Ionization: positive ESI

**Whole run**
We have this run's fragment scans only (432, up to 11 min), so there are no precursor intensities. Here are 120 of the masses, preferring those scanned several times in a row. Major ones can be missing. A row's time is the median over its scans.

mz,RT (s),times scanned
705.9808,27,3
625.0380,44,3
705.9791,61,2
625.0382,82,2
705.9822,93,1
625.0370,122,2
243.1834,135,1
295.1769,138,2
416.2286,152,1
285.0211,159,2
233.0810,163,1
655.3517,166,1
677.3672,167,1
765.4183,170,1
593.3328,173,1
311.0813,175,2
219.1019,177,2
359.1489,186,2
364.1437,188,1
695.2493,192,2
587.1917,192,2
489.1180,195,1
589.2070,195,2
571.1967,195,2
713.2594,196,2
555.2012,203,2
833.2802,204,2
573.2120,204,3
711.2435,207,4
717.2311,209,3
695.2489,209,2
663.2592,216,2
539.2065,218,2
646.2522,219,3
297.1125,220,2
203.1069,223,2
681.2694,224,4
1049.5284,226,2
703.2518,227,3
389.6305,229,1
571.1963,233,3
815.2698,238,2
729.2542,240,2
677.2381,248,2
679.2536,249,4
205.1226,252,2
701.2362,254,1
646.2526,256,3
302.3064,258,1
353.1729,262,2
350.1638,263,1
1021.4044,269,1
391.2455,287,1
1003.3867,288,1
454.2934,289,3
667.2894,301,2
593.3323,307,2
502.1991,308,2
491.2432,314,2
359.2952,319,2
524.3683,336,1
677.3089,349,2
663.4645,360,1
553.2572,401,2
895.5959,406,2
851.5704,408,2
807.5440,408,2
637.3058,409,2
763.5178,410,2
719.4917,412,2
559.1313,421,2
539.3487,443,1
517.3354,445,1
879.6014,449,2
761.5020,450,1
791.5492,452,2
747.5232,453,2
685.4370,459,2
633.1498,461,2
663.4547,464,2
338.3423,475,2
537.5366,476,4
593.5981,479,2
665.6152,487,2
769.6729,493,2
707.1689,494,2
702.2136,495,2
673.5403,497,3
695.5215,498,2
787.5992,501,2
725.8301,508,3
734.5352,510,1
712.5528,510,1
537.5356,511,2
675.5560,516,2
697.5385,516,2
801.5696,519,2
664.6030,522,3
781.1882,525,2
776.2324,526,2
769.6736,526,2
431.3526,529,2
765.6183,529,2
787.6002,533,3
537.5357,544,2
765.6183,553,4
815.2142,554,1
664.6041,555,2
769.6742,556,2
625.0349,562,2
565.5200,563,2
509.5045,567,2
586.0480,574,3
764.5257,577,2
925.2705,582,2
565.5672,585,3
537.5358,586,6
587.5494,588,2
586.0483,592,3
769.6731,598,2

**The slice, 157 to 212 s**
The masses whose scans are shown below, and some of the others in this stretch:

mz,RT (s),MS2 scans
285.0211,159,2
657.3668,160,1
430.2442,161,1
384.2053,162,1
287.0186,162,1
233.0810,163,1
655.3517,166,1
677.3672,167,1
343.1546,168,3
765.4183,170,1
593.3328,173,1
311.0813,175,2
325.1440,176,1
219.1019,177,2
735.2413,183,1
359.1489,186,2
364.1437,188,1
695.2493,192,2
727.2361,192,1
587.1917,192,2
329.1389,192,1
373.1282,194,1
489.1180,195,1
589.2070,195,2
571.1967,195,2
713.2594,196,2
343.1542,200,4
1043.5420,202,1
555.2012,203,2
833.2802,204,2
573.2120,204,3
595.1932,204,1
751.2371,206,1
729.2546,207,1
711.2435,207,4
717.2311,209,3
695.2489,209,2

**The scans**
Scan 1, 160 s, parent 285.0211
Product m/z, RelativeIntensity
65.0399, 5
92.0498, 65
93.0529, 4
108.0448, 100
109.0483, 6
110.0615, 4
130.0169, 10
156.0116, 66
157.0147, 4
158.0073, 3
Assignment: Sulfachloropyridazine, C10H9ClN4O2S, [M+H]+, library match (level 2). SMILES Nc1ccc(S(=O)(=O)Nc2ccc(Cl)nn2)cc1. Class: Benzene and substituted derivatives.
Peak assignments:
  156.0116 C6H6NO2S+ (piece *S(=O)(=O)c1ccc(N)cc1)
  130.0169 C4H5ClN3+ (piece *Nc1ccc(Cl)nn1)
  108.0448 C6H6NO+
  92.0498 C6H6N+ (piece *c1ccc(N)cc1)

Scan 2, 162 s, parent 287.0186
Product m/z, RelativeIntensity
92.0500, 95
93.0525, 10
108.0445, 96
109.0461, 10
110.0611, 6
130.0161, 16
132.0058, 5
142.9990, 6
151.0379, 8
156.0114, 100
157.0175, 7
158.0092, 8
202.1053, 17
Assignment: Small ions: 108.0445 C6H6NO+. No confident formula. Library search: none.

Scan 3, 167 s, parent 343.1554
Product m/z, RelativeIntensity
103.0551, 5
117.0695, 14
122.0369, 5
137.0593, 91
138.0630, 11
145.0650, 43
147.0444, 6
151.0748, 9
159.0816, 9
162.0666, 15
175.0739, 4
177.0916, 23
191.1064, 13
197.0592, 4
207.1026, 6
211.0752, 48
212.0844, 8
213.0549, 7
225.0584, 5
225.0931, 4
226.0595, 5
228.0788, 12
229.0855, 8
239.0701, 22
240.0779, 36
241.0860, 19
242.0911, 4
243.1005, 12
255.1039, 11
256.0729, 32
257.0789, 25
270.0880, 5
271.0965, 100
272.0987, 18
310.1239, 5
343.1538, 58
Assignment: The ion is C20H23O5+.
Peak assignments:
  343.1538 precursor
  271.0965 C16H15O4+ loss of C4H8O
  256.0729 C15H12O4+•
  241.0860 C15H13O3+
  240.0779 C15H12O3+•
  239.0701 C15H11O3+
  229.0855 C14H13O3+
  228.0788 C14H12O3+•
  213.0549 C13H9O3+
  211.0752 C14H11O2+
  207.1026 C12H15O3+
  191.1064 C12H15O2+
  177.0916 C11H13O2+
  159.0816 C11H11O+
  151.0748 C9H11O2+
  147.0444 C9H7O2+
  145.0650 C10H9O+
  137.0593 C8H9O2+
  117.0695 C9H9+
  103.0551 C8H7+

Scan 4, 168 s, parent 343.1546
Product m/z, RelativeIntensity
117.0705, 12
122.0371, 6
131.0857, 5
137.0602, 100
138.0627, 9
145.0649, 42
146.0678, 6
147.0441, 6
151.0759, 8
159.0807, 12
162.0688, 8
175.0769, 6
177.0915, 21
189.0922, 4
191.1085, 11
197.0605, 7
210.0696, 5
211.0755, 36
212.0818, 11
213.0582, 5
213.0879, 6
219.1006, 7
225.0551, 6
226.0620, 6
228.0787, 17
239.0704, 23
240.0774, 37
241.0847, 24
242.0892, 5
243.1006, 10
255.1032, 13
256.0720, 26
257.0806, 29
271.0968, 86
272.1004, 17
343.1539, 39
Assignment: The ion is C20H23O5+.
Peak assignments:
  343.1539 precursor
  271.0968 C16H15O4+ loss of C4H8O
  257.0806 C15H13O4+ loss of C5H10O
  240.0774 C15H12O3+•
  239.0704 C15H11O3+
  228.0787 C14H12O3+•
  225.0551 C14H9O3+
  211.0755 C14H11O2+
  197.0605 C13H9O2+
  189.0922 C12H13O2+
  177.0915 C11H13O2+
  159.0807 C11H11O+
  151.0759 C9H11O2+
  147.0441 C9H7O2+
  145.0649 C10H9O+
  137.0602 C8H9O2+
  131.0857 C10H11+
  117.0705 C9H9+

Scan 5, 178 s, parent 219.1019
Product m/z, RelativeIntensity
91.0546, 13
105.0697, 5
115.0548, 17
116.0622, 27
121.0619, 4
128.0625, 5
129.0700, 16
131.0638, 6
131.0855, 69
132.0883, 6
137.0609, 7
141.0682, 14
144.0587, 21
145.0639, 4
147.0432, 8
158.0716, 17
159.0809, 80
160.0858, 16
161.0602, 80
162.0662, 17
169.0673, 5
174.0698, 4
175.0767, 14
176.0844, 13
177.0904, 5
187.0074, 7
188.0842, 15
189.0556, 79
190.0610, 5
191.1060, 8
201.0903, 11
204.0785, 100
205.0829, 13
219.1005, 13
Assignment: The ion is C13H15O3+.
Peak assignments:
  219.1005 precursor
  204.0785 C12H12O3+•
  191.1060 C12H15O2+ loss of CO
  189.0556 C11H9O3+ loss of C2H6
  188.0842 C12H12O2+•
  176.0844 C11H12O2+•
  161.0602 C10H9O2+ loss of C3H6O
  159.0809 C11H11O+ loss of C2H4O2
  131.0855 C10H11+ loss of C3H4O3
  129.0700 C10H9+ loss of C3H6O3
  116.0622 C9H8+•
  115.0548 C9H7+
  105.0697 C8H9+
  91.0546 C7H7+

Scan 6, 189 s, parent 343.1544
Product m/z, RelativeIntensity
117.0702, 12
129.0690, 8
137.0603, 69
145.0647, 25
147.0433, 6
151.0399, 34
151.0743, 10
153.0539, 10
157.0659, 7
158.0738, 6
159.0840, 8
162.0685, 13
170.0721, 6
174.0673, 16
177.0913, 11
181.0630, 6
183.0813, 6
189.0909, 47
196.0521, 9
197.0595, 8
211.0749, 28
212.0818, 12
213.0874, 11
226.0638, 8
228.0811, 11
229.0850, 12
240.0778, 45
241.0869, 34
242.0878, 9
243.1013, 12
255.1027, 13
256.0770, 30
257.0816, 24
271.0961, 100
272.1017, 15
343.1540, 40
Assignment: The ion is C20H23O5+.
Peak assignments:
  343.1540 precursor
  271.0961 C16H15O4+ loss of C4H8O
  257.0816 C15H13O4+ loss of C5H10O
  255.1027 C16H15O3+ loss of C4H8O2
  243.1013 C15H15O3+
  241.0869 C15H13O3+
  240.0778 C15H12O3+•
  211.0749 C14H11O2+
  197.0595 C13H9O2+
  189.0909 C12H13O2+
  183.0813 C13H11O+
  177.0913 C11H13O2+
  174.0673 C11H10O2+•
  162.0685 C10H10O2+•
  157.0659 C11H9O+
  153.0539 C8H9O3+
  151.0399 C8H7O3+
  147.0433 C9H7O2+
  145.0647 C10H9O+
  137.0603 C8H9O2+
  117.0702 C9H9+

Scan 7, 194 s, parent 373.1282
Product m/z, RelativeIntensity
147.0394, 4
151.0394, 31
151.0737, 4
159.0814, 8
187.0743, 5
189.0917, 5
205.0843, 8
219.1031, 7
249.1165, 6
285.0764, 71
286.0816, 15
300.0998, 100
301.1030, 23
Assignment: Best ion formula, uncertain: C20H21O7+. This ion alone may not settle the call.
Peak assignments:
  300.0998 C17H16O5+•
  285.0764 C16H13O5+ loss of C4H8O2
  189.0917 C12H13O2+
  159.0814 C11H11O+
  151.0394 C8H7O3+

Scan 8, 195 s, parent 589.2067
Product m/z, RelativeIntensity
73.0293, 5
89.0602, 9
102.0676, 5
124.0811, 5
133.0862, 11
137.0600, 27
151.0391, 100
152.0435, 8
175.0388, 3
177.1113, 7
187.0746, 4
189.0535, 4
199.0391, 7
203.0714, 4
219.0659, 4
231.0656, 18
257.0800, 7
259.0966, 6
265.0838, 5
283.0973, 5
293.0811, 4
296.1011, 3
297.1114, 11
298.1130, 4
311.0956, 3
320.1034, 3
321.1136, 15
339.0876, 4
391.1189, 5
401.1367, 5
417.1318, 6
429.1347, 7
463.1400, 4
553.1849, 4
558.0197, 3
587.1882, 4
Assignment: Small ions: 137.0600 C8H9O2+, 133.0862 C6H13O3+, 89.0602 C4H9O2+. No confident formula. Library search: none.

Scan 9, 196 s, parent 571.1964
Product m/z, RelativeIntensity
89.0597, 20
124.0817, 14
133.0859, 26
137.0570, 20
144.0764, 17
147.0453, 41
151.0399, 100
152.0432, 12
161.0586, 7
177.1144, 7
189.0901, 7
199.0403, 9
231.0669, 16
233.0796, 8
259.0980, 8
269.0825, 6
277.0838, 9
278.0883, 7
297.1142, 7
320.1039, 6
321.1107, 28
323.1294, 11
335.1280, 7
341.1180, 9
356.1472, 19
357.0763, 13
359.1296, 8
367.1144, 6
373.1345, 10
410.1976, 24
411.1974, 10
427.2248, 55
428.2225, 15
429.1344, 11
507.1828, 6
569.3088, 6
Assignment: Small ions: 133.0859 C6H13O3+, 89.0597 C4H9O2+. No confident formula. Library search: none.

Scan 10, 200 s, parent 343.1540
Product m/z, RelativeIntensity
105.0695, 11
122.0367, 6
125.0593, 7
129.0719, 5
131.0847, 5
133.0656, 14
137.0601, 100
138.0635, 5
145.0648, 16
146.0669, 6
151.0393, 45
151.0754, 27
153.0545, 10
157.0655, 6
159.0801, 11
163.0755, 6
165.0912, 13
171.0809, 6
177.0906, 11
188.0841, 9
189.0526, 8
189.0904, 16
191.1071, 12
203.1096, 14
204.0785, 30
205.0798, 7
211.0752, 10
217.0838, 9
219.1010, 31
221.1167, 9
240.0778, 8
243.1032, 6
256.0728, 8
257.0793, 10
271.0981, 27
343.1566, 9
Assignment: The ion is C20H23O5+.
Peak assignments:
  343.1566 precursor
  221.1167 C13H17O3+
  219.1010 C13H15O3+
  211.0752 C14H11O2+
  204.0785 C12H12O3+•
  191.1071 C12H15O2+
  189.0904 C12H13O2+
  177.0906 C11H13O2+
  171.0809 C12H11O+
  165.0912 C10H13O2+
  163.0755 C10H11O2+
  159.0801 C11H11O+
  157.0655 C11H9O+
  153.0545 C8H9O3+
  151.0754 C9H11O2+
  151.0393 C8H7O3+
  145.0648 C10H9O+
  137.0601 C8H9O2+
  133.0656 C9H9O+
  125.0593 C7H9O2+
  105.0695 C8H9+
Candidates for C20H22O5 [M+H]+, with the chance of each:
  COc1cc(C2OC(c3ccc(O)c(OC)c3)C(C)=C2C)ccc1O, p=20%
  something else, p=80%

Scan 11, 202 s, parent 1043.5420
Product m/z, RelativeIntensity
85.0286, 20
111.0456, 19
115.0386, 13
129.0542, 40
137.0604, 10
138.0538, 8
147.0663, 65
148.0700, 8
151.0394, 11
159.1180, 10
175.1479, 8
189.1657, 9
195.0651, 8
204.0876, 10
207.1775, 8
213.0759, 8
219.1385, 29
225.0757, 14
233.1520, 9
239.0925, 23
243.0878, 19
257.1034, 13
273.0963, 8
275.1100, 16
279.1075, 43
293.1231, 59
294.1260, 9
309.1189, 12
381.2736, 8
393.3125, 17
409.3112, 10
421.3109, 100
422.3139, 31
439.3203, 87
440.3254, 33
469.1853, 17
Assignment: Tentatively Ciwujianoside C1, C=C1CCC2(C(=O)OC3OC(COC4OC(CO)C(OC5OC(C)C(O)C(O)C5O)C(O)C4O)C(O)C(O)C3O)CCC3(C)C(=CCC4C5(C)CCC(OC6OCC(O)C(O)C6O)C(C)(C)C5CCC43C)C2C1 or a related isomer (C52H82O21, [M+H]+).
Peak assignments:
  469.1853 C26H29O8+
  439.3203 C29H43O3+
  421.3109 C29H41O2+
  409.3112 C28H41O2+
  309.1189 C12H21O9+
  293.1231 C12H21O8+
  279.1075 C11H19O8+
  239.0925 C12H15O5+
  225.0757 C11H13O5+
  219.1385 C14H19O2+
  213.0759 C10H13O5+
  195.0651 C10H11O4+
  175.1479 C13H19+
  159.1180 C12H15+
  151.0394 C8H7O3+
  147.0663 C6H11O4+
  137.0604 C8H9O2+
  129.0542 C6H9O3+
  115.0386 C5H7O3+
  85.0286 C4H5O2+

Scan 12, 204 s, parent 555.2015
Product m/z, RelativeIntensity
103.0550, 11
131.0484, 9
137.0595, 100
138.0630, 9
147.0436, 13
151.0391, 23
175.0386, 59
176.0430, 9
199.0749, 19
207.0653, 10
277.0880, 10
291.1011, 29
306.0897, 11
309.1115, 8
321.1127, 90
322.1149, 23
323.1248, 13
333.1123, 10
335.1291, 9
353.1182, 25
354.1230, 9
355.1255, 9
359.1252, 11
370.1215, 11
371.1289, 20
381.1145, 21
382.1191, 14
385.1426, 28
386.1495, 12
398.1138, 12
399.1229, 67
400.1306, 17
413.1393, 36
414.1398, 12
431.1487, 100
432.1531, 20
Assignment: C33H31O8+; most likely C33H30O8 as [M+H]+. No structure assigned.
Peak assignments:
  431.1487 C26H23O6+
  413.1393 C26H21O5+
  400.1306 C25H20O5+•
  399.1229 C25H19O5+
  371.1289 C24H19O4+
  370.1215 C24H18O4+•
  353.1182 C24H17O3+
  335.1291 C21H19O4+
  333.1123 C21H17O4+
  321.1127 C20H17O4+
  306.0897 C19H14O4+•
  291.1011 C19H15O3+
  207.0653 C11H11O4+
  199.0749 C13H11O2+
  175.0386 C10H7O3+
  151.0391 C8H7O3+
  147.0436 C9H7O2+
  137.0595 C8H9O2+
  131.0484 C9H7O+
  103.0550 C8H7+

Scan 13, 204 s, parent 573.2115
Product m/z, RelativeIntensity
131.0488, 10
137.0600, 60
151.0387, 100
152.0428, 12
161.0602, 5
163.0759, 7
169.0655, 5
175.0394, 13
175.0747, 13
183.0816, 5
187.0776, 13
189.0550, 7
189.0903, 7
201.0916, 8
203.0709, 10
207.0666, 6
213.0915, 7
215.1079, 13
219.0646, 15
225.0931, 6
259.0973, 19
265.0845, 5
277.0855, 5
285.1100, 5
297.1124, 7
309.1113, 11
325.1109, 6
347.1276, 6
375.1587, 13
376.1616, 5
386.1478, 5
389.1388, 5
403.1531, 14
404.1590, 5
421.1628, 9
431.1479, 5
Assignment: Best ion formula, uncertain: C33H33O9+.
Peak assignments:
  389.1388 C24H21O5+
  375.1587 C24H23O4+
  347.1276 C22H19O4+
  297.1124 C18H17O4+
  277.0855 C18H13O3+
  259.0973 C15H15O4+
  219.0646 C12H11O4+
  215.1079 C14H15O2+
  213.0915 C14H13O2+
  203.0709 C12H11O3+
  201.0916 C13H13O2+
  189.0903 C12H13O2+
  189.0550 C11H9O3+
  183.0816 C13H11O+
  175.0747 C11H11O2+
  175.0394 C10H7O3+
  169.0655 C12H9O+
  163.0759 C10H11O2+
  161.0602 C10H9O2+
  151.0387 C8H7O3+
  137.0600 C8H9O2+
  131.0488 C9H7O+

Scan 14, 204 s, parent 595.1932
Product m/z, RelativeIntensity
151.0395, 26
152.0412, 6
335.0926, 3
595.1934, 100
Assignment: Best ion formula, uncertain: C33H32NaO9+. This ion alone may not settle the call.
Peak assignments:
  595.1934 precursor
  335.0926 C20H15O5+
  151.0395 C8H7O3+

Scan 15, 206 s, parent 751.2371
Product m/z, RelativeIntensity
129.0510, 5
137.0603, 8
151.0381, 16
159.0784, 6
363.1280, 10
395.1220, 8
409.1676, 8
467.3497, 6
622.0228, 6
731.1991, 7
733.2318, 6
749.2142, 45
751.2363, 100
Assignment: The ion is C40H40NaO13+. This ion alone may not settle the call.

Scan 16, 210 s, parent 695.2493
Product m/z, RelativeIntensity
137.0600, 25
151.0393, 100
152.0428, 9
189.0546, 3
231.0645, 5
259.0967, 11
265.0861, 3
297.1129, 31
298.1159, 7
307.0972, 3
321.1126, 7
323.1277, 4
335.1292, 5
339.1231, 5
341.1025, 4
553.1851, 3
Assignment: The ion is C40H39O11+.
Peak assignments:
  339.1231 C20H19O5+
  335.1292 C21H19O4+
  321.1126 C20H17O4+
  297.1129 C18H17O4+
  259.0967 C15H15O4+
  231.0645 C13H11O4+
  151.0393 C8H7O3+
  137.0600 C8H9O2+

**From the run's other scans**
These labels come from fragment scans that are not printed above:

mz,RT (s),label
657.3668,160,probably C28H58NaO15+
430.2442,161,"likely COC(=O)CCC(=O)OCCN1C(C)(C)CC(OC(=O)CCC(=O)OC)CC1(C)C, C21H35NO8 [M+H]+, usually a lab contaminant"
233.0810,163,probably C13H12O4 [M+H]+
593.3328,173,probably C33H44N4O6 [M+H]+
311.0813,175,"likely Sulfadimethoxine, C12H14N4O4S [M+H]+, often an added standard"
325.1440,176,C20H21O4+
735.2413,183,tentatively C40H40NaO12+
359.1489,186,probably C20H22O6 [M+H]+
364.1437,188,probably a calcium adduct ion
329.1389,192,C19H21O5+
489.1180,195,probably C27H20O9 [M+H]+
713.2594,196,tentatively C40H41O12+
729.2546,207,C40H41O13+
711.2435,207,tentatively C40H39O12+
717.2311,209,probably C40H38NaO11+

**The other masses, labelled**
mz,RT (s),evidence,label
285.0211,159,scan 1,"putatively Sulfachloropyridazine, C10H9ClN4O2S [M+H]+, often an added standard"
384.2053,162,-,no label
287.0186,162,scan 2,no label
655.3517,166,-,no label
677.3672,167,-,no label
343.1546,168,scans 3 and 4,C20H23O5+
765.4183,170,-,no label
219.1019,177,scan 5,C13H15O3+
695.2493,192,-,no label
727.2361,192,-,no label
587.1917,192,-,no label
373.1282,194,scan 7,tentatively C20H21O7+
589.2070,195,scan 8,no label
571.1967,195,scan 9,no label
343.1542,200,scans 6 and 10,C20H23O5+
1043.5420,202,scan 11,"tentatively Ciwujianoside C1 or an isomer, C52H82O21 [M+H]+"
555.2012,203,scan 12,probably C33H30O8 [M+H]+
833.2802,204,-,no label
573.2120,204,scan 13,tentatively C33H33O9+
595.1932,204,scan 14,tentatively C33H32NaO9+
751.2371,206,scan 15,probably C40H40NaO13+
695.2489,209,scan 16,C40H39O11+